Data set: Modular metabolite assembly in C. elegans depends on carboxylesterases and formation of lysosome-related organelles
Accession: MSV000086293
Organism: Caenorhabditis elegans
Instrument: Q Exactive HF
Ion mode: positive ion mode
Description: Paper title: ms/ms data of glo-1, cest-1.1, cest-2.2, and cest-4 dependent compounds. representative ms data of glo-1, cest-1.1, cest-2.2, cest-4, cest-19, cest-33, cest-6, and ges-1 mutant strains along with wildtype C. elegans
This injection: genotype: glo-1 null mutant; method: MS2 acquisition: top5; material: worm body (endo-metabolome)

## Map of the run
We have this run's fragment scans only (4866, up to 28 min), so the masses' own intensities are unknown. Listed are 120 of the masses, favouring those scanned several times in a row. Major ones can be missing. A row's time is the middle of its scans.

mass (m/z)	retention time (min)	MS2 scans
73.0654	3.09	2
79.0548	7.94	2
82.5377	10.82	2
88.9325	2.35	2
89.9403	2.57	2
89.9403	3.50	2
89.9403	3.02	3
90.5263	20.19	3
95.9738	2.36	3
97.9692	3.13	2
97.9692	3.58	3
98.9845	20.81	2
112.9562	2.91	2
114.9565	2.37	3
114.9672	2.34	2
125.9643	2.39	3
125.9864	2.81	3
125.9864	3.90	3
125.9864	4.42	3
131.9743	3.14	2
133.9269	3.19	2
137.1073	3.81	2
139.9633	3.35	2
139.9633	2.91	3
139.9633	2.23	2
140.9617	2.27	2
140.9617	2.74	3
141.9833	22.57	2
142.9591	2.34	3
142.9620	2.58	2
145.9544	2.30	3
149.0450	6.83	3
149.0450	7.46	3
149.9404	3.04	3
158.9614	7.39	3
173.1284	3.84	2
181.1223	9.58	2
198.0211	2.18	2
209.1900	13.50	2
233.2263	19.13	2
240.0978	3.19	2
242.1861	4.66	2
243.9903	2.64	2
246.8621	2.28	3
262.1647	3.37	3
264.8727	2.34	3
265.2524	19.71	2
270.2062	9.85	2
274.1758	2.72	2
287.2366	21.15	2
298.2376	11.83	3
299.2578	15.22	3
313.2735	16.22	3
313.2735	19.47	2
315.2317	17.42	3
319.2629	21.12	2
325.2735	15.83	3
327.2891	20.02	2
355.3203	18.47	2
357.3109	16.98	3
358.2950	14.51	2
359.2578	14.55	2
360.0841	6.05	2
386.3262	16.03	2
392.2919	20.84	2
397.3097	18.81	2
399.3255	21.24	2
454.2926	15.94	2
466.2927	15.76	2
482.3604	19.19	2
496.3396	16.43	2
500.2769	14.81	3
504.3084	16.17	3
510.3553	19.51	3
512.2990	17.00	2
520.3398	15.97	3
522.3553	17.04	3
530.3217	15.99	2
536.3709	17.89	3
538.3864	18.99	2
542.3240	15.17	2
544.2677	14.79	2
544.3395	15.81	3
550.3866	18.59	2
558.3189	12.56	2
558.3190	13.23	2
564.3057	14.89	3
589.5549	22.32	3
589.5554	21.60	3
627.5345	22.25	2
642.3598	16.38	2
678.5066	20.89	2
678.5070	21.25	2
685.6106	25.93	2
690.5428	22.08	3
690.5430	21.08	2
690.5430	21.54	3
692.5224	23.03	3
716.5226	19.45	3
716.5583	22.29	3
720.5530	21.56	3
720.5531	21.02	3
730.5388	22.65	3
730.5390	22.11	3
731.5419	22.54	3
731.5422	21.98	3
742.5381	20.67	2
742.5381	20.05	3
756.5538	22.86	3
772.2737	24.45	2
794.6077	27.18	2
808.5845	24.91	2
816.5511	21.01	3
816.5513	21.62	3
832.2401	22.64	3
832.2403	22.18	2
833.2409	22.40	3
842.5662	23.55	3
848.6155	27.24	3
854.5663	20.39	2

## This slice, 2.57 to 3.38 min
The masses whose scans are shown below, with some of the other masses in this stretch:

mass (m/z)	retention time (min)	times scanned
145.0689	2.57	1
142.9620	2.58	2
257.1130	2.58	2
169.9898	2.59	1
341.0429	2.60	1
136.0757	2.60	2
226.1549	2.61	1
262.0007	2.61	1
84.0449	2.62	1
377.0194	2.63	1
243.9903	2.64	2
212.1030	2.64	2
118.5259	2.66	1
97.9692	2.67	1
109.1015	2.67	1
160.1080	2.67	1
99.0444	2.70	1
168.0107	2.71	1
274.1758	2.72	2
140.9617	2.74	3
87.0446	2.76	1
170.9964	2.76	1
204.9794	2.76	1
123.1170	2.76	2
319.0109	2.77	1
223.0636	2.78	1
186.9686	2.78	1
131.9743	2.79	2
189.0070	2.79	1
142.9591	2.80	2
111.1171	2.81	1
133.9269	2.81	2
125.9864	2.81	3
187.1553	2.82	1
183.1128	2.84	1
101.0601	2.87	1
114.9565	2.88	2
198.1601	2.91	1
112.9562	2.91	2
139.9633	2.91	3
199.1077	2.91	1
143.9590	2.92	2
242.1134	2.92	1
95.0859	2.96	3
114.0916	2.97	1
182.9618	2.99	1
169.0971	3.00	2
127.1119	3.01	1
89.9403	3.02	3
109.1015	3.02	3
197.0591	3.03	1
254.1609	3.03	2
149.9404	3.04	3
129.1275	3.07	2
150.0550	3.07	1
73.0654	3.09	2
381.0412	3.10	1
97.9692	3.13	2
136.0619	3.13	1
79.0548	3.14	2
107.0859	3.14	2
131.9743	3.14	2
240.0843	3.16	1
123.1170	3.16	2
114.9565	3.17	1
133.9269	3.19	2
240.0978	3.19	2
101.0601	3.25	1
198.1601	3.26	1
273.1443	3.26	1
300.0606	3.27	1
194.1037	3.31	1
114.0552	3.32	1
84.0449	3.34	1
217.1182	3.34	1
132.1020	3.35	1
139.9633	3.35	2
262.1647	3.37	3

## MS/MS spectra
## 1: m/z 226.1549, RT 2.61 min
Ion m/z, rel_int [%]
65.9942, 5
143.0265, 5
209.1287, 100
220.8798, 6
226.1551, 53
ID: The ion is C11H20N3O2+. (p = 0.94).
Assigned peaks:
- 209.1287 = C11H17N2O2+ loss of NH3
- 226.1551 = precursor

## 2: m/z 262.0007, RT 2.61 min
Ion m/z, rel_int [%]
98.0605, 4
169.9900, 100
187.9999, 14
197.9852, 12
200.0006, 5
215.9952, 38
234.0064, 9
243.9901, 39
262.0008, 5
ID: Neutral losses: H2O to 243.9901, CH2O2 to 215.9952, CH2O2 + H2O to 197.9852. Tentative formulas, best first: C6H11NNaO5P2+ 0.12.

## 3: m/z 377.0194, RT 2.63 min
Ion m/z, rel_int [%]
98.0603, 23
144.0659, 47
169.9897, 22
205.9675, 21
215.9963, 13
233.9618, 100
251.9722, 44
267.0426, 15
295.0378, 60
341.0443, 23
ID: Neutral losses: HCl to 341.0443. By mass alone: 144.0659 C6H10NO3+, 98.0603 C5H8NO+.

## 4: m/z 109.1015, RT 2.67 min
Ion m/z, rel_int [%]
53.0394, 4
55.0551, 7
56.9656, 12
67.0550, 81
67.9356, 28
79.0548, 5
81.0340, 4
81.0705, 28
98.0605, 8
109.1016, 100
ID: The ion is C8H13+. (p = 1.00).
Assigned peaks:
- 53.0394 = C4H5+ loss of C4H8
- 55.0551 = C4H7+ loss of C4H6
- 67.0550 = C5H7+ loss of C3H6
- 79.0548 = C6H7+ loss of C2H6
- 81.0705 = C6H9+ loss of C2H4
- 109.1016 = precursor

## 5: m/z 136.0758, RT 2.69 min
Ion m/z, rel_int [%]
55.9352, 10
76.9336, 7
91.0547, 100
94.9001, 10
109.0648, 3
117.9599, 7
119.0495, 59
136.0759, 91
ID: Ion formula probably C8H10NO+. Possibly formed in the source. (p = 0.83).
Assigned peaks:
- 91.0547 = C7H7+ loss of CH3NO
- 119.0495 = C8H7O+ loss of NH3
- 136.0759 = precursor

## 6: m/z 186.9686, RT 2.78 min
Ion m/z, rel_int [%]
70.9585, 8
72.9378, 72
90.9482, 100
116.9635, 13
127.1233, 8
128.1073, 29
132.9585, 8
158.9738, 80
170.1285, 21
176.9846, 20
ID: Likely inorganic or metal-containing ion. (p = 0.65)

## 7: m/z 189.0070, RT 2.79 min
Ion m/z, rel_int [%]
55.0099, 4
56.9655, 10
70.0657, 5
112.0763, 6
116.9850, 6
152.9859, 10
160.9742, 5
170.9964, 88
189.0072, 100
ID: Probably not a sample metabolite as such: calcium adduct ion, CaC5H9O5+. (p = 0.81)

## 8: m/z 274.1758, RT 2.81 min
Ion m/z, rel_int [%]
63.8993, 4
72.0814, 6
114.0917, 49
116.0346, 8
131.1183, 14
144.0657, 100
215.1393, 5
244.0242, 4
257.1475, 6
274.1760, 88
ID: C12H24N3O4+; most likely C12H23N3O4 as [M+H]+. No structure assigned. (p = 0.96).
Assigned peaks:
- 72.0814 = C4H10N+
- 114.0917 = C6H12NO+
- 116.0346 = C4H6NO3+
- 131.1183 = C6H15N2O+
- 144.0657 = C6H10NO3+
- 215.1393 = C10H19N2O3+ loss of C2H5NO
- 274.1760 = precursor

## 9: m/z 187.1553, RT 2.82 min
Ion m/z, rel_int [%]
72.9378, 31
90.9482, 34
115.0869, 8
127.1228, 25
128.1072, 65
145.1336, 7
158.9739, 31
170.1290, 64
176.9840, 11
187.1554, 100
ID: C8H19N4O+; most likely C8H18N4O as [M+H]+. No structure assigned. (p = 0.92).
Assigned peaks:
- 115.0869 = C5H11N2O+ loss of C3H8N2
- 127.1228 = C7H15N2+ loss of CH4N2O
- 128.1072 = C7H14NO+ loss of CH5N3
- 145.1336 = C7H17N2O+ loss of CH2N2
- 170.1290 = C8H16N3O+ loss of NH3
- 187.1554 = precursor
Chance of each structure for C8H18N4O [M+H]+:
- C3:0 Agmatine, CCC(=O)NCCCCNC(=N)N (35%)
- CC(=O)CNCCCCNC(=N)N (12%)
- CCC(=O)NC(=N)NCCCCN (in silico) (4%)
- none of these (49%)

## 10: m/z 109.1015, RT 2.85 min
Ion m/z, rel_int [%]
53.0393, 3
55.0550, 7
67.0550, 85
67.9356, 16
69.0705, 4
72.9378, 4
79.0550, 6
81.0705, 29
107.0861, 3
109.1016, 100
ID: The ion is C8H13+. (p = 1.00).
Assigned peaks:
- 55.0550 = C4H7+ loss of C4H6
- 67.0550 = C5H7+ loss of C3H6
- 69.0705 = C5H9+ loss of C3H4
- 79.0550 = C6H7+ loss of C2H6
- 81.0705 = C6H9+ loss of C2H4
- 109.1016 = precursor

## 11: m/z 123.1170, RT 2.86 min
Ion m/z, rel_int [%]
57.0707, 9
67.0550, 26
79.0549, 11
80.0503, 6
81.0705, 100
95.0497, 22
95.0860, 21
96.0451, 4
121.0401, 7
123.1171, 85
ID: The ion is C9H15+. (p = 1.00).
Assigned peaks:
- 57.0707 = C4H9+ loss of C5H6
- 67.0550 = C5H7+ loss of C4H8
- 79.0549 = C6H7+ loss of C3H8
- 81.0705 = C6H9+ loss of C3H6
- 95.0860 = C7H11+ loss of C2H4
- 123.1171 = precursor

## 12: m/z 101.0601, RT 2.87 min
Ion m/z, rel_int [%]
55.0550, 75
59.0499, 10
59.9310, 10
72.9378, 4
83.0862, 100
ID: C5H9O2+; most likely C5H8O2 as [M+H]+. No structure assigned.

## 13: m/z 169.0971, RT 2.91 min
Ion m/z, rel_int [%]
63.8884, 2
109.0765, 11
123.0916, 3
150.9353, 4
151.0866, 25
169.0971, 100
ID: C8H13N2O2+; most likely C8H12N2O2 as [M+H]+. No structure assigned. (p = 0.99).
Assigned peaks:
- 109.0765 = C6H9N2+ loss of C2H4O2
- 123.0916 = C7H11N2+ loss of CH2O2
- 151.0866 = C8H11N2O+ loss of H2O
- 169.0971 = precursor

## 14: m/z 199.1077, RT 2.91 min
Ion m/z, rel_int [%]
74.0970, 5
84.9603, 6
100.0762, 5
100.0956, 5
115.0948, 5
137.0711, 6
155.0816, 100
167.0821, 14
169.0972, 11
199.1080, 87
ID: The ion is C9H15N2O3+. (p = 0.99).
Assigned peaks:
- 74.0970 = C4H12N+
- 100.0762 = C5H10NO+ loss of C4H5NO2
- 137.0711 = C7H9N2O+ loss of C2H6O2
- 155.0816 = C7H11N2O2+ loss of C2H4O
- 167.0821 = C8H11N2O2+ loss of CH4O
- 169.0972 = C8H13N2O2+ loss of CH2O
- 199.1080 = precursor

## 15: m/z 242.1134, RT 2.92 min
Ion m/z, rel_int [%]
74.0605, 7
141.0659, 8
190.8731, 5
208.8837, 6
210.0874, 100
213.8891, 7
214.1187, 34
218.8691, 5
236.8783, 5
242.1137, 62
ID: The ion is C10H16N3O4+. (p = 1.00).
Assigned peaks:
- 74.0605 = C3H8NO+
- 141.0659 = C6H9N2O2+
- 210.0874 = C9H12N3O3+ loss of CH4O
- 214.1187 = C9H16N3O3+ loss of CO
- 242.1137 = precursor

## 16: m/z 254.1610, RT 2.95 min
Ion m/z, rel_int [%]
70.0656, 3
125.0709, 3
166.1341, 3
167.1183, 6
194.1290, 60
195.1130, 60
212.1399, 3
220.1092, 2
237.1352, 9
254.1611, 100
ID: C11H20N5O2+; most likely C11H19N5O2 as [M+H]+. No structure assigned. (p = 0.97).
Assigned peaks:
- 70.0656 = C4H8N+
- 125.0709 = C6H9N2O+
- 166.1341 = C9H16N3+ loss of C2H4N2O2
- 167.1183 = C9H15N2O+ loss of C2H5N3O
- 194.1290 = C10H16N3O+ loss of CH4N2O
- 195.1130 = C10H15N2O2+ loss of CH5N3
- 212.1399 = C10H18N3O2+ loss of CH2N2
- 237.1352 = C11H17N4O2+ loss of NH3
- 254.1611 = precursor
Chance of each structure for C11H19N5O2 [M+H]+:
- Verpacamide A, NC(N)=NCCCC1NC(=O)C2CCCN2C1=O (36%)
- none of these (64%)

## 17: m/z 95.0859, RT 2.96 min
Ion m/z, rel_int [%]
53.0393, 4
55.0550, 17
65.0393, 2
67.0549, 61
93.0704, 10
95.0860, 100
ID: The ion is C7H11+. (p = 1.00).
Assigned peaks:
- 53.0393 = C4H5+ loss of C3H6
- 55.0550 = C4H7+ loss of C3H4
- 67.0549 = C5H7+ loss of C2H4
- 95.0860 = precursor
Chance of each structure for C7H12O [M+H-H2O]+:
- 2E,4Z-Heptadien-1-ol, CCC=CC=CCO (13%)
- none of these (87%)

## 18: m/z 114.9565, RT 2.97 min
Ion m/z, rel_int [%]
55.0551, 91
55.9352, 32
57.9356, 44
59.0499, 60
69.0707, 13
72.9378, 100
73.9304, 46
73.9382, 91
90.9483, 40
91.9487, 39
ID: Likely inorganic or metal-containing ion. (p = 0.80)

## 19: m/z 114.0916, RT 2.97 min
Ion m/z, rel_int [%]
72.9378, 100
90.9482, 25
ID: Ion formula probably C6H12NO+. Possibly formed in the source. Much of the strong signal is not assigned to this ion.

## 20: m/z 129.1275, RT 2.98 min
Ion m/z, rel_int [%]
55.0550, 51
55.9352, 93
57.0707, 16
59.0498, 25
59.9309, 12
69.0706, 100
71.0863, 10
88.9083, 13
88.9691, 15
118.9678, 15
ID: C8H17O+; most likely C8H16O as [M+H]+. No structure assigned. (p = 0.93).
Assigned peaks:
- 55.0550 = C4H7+ loss of C4H10O
- 57.0707 = C4H9+ loss of C4H8O
- 59.0498 = C3H7O+ loss of C5H10
- 69.0706 = C5H9+ loss of C3H8O
- 71.0863 = C5H11+ loss of C3H6O
Chance of each structure for C8H16O [M+H]+:
- 1-Octen-3-ol, C=CC(O)CCCCC (19%)
- none of these (81%)

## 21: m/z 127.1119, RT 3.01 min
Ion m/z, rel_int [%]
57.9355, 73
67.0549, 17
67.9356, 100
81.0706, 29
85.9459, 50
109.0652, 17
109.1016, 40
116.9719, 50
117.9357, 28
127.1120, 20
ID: The ion is C8H15O+. Another ion of the same compound would help confirm this. Much of the strong signal is not assigned to this ion.

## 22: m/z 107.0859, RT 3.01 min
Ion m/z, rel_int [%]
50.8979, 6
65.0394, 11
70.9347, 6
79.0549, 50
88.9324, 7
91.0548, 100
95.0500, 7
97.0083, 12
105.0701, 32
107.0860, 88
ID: The ion is C8H11+. (p = 1.00).
Assigned peaks:
- 65.0394 = C5H5+ loss of C3H6
- 79.0549 = C6H7+ loss of C2H4
- 91.0548 = C7H7+ loss of CH4
- 107.0860 = precursor
Chance of each structure for C8H12O [M+H-H2O]+:
- 2,5-dimethylcyclohexa-2,4-dien-1-ol, CC1=CC=C(C)C(O)C1 (7%)
- 1,5-dimethylcyclohexa-2,4-dien-1-ol, CC1=CC=CC(C)(O)C1 (6%)
- 1,4-dimethylcyclohexa-2,4-dien-1-ol, CC1=CCC(C)(O)C=C1 (5%)
- none of these (82%)

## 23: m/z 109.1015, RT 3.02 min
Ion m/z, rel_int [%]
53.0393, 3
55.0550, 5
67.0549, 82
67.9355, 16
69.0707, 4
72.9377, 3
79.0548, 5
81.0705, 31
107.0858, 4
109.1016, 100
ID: The ion is C8H13+. (p = 1.00).
Assigned peaks:
- 55.0550 = C4H7+ loss of C4H6
- 67.0549 = C5H7+ loss of C3H6
- 69.0707 = C5H9+ loss of C3H4
- 79.0548 = C6H7+ loss of C2H6
- 81.0705 = C6H9+ loss of C2H4
- 109.1016 = precursor

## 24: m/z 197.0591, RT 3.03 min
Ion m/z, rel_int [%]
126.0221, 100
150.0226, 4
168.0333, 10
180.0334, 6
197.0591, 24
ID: C5H13N2O4S+; most likely C5H12N2O4S as [M+H]+. No structure assigned. (p = 0.99). Likely class: Carboxylic acids and derivatives.
Assigned peaks:
- 126.0221 = C2H8NO3S+ loss of C3H5NO
- 150.0226 = C4H8NO3S+ loss of CH5NO
- 168.0333 = C4H10NO4S+ loss of CH3N
- 180.0334 = C5H10NO4S+ loss of NH3
- 197.0591 = precursor
Chance of each structure for C5H12N2O4S [M+H]+:
- 2-(3-aminopropanoylamino)ethanesulfonic acid, NCCC(=O)NCCS(=O)(=O)O (in silico) (20%)
- 2-aminoethylsulfonyl 3-aminopropanoate, NCCC(=O)OS(=O)(=O)CCN (3%)
- none of these (77%)

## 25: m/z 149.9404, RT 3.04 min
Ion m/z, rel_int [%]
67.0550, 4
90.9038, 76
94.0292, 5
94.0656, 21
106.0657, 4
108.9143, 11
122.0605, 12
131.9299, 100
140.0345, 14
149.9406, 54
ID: Likely inorganic or metal-containing ion. (p = 0.80)

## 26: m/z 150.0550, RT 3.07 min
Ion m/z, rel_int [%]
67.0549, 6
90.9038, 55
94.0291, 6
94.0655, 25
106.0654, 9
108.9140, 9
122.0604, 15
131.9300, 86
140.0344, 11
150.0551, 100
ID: Ion formula probably C8H8NO2+.

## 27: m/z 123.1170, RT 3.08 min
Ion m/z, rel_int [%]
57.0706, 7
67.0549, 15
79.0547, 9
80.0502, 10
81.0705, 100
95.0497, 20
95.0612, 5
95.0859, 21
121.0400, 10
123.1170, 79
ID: The ion is C9H15+. (p = 1.00).
Assigned peaks:
- 57.0706 = C4H9+ loss of C5H6
- 67.0549 = C5H7+ loss of C4H8
- 79.0547 = C6H7+ loss of C3H8
- 81.0705 = C6H9+ loss of C3H6
- 95.0859 = C7H11+ loss of C2H4
- 123.1170 = precursor

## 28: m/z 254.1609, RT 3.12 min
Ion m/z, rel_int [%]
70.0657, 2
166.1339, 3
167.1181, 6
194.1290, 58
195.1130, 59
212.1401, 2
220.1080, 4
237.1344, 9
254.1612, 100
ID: C11H20N5O2+; most likely C11H19N5O2 as [M+H]+. No structure assigned. (p = 0.97).
Assigned peaks:
- 70.0657 = C4H8N+
- 166.1339 = C9H16N3+ loss of C2H4N2O2
- 167.1181 = C9H15N2O+ loss of C2H5N3O
- 194.1290 = C10H16N3O+ loss of CH4N2O
- 195.1130 = C10H15N2O2+ loss of CH5N3
- 254.1612 = precursor
Chance of each structure for C11H19N5O2 [M+H]+:
- Verpacamide A, NC(N)=NCCCC1NC(=O)C2CCCN2C1=O (36%)
- none of these (64%)

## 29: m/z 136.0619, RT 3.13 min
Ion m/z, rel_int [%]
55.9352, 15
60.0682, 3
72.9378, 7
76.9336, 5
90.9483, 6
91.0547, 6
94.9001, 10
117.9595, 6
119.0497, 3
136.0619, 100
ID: Ion formula probably C5H6N5+. The call may need more than this one scan.

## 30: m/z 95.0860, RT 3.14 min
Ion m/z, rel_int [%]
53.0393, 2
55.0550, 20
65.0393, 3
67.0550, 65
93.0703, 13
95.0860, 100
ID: The ion is C7H11+. (p = 1.00).
Assigned peaks:
- 55.0550 = C4H7+ loss of C3H4
- 65.0393 = C5H5+ loss of C2H6
- 67.0550 = C5H7+ loss of C2H4
- 95.0860 = precursor
Chance of each structure for C7H12O [M+H-H2O]+:
- 2E,4Z-Heptadien-1-ol, CCC=CC=CCO (13%)
- none of these (87%)

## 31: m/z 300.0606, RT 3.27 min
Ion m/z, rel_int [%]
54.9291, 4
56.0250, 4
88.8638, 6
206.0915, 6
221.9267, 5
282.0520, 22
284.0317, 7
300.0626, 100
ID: Neutral losses: H2O to 282.0520. Tentative formulas, best first: C14H10N3O5+ 0.51. If right, neutral C14H9N3O5, [M+H]+.

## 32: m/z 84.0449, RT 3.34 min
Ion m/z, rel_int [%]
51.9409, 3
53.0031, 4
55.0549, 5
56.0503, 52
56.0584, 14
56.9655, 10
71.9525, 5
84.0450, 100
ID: Neutral losses: CO to 56.0503.

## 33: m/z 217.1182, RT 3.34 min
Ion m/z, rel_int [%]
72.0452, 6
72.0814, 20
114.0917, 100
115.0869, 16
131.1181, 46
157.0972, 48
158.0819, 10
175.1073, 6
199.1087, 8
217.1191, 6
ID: C9H17N2O4+; most likely C9H16N2O4 as [M+H]+. No structure assigned. (p = 0.91). Likely class: Carboxylic acids and derivatives.
Assigned peaks:
- 72.0452 = C3H6NO+
- 72.0814 = C4H10N+
- 114.0917 = C6H12NO+
- 115.0869 = C5H11N2O+
- 131.1181 = C6H15N2O+ loss of C3H2O3
- 157.0972 = C7H13N2O2+ loss of C2H4O2
- 158.0819 = C7H12NO3+ loss of C2H5NO
- 199.1087 = C9H15N2O3+ loss of H2O
- 217.1191 = precursor
Chance of each structure for C9H16N2O4 [M+H]+:
- CC(=O)NCCCCNC(=O)CC(=O)O (in silico) (20%)
- none of these (80%)

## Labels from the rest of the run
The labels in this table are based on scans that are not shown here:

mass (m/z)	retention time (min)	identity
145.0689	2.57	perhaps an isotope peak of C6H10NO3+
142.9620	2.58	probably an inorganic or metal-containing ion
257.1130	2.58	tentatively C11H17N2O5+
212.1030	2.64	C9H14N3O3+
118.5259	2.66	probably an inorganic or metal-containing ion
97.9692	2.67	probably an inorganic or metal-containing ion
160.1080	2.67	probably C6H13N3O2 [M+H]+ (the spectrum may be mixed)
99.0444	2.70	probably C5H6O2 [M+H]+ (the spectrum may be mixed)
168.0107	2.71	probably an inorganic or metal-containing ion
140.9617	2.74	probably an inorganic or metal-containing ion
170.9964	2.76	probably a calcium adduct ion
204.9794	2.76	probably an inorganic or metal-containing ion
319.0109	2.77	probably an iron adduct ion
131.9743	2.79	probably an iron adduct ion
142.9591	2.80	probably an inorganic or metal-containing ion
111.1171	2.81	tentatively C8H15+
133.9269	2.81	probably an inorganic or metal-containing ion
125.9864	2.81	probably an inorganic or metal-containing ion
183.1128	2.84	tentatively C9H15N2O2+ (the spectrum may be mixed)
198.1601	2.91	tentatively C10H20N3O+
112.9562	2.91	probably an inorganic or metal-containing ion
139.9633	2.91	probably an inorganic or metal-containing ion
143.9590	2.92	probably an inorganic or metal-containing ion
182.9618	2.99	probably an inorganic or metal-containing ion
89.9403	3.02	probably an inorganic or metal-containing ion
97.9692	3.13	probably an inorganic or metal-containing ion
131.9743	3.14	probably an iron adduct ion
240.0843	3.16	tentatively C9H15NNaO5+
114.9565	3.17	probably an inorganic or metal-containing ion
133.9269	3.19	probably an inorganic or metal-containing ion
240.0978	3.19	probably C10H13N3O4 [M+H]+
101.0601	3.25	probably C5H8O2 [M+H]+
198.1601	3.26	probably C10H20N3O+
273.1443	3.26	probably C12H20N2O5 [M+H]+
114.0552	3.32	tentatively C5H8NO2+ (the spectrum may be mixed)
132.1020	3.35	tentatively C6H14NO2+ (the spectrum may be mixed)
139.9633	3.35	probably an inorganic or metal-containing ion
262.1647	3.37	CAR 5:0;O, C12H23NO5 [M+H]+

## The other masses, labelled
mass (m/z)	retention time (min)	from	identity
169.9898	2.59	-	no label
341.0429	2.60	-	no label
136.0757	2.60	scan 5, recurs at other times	tentatively C8H10NO+ (perhaps background, or a peak's tail)
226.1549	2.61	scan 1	C11H20N3O2+
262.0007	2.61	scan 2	no label
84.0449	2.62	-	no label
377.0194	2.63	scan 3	no label
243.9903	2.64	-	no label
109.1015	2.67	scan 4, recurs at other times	C8H13+ (perhaps background, or a peak's tail)
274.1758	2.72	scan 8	probably C12H23N3O4 [M+H]+
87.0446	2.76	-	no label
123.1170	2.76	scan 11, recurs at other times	C9H15+ (perhaps background, or a peak's tail)
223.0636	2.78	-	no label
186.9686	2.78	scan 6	probably an inorganic or metal-containing ion
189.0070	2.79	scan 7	probably a calcium adduct ion
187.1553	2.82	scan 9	probably C8H18N4O [M+H]+
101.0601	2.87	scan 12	probably C5H8O2 [M+H]+
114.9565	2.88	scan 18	probably an inorganic or metal-containing ion
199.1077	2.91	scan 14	C9H15N2O3+
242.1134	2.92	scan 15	C10H16N3O4+
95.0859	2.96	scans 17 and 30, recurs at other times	C7H11+ (perhaps background, or a peak's tail)
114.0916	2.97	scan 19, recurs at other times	tentatively C6H12NO+ (the spectrum may be mixed) (perhaps background, or a peak's tail)
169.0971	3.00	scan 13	probably C8H12N2O2 [M+H]+
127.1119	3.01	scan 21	probably C8H15O+ (the spectrum may be mixed)
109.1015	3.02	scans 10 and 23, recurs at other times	C8H13+ (perhaps background, or a peak's tail)
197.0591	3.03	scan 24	probably C5H12N2O4S [M+H]+
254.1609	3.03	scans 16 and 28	probably C11H19N5O2 [M+H]+
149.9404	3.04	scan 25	probably an inorganic or metal-containing ion
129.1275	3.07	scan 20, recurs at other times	probably C8H16O [M+H]+ (perhaps background, or a peak's tail)
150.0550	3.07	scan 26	tentatively C8H8NO2+
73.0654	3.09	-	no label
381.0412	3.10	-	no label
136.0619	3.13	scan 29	tentatively C5H6N5+
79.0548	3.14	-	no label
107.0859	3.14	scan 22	C8H11+
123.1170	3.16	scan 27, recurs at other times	C9H15+ (perhaps background, or a peak's tail)
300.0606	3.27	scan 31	no label
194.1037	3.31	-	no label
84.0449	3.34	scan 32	no label
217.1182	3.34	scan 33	probably C9H16N2O4 [M+H]+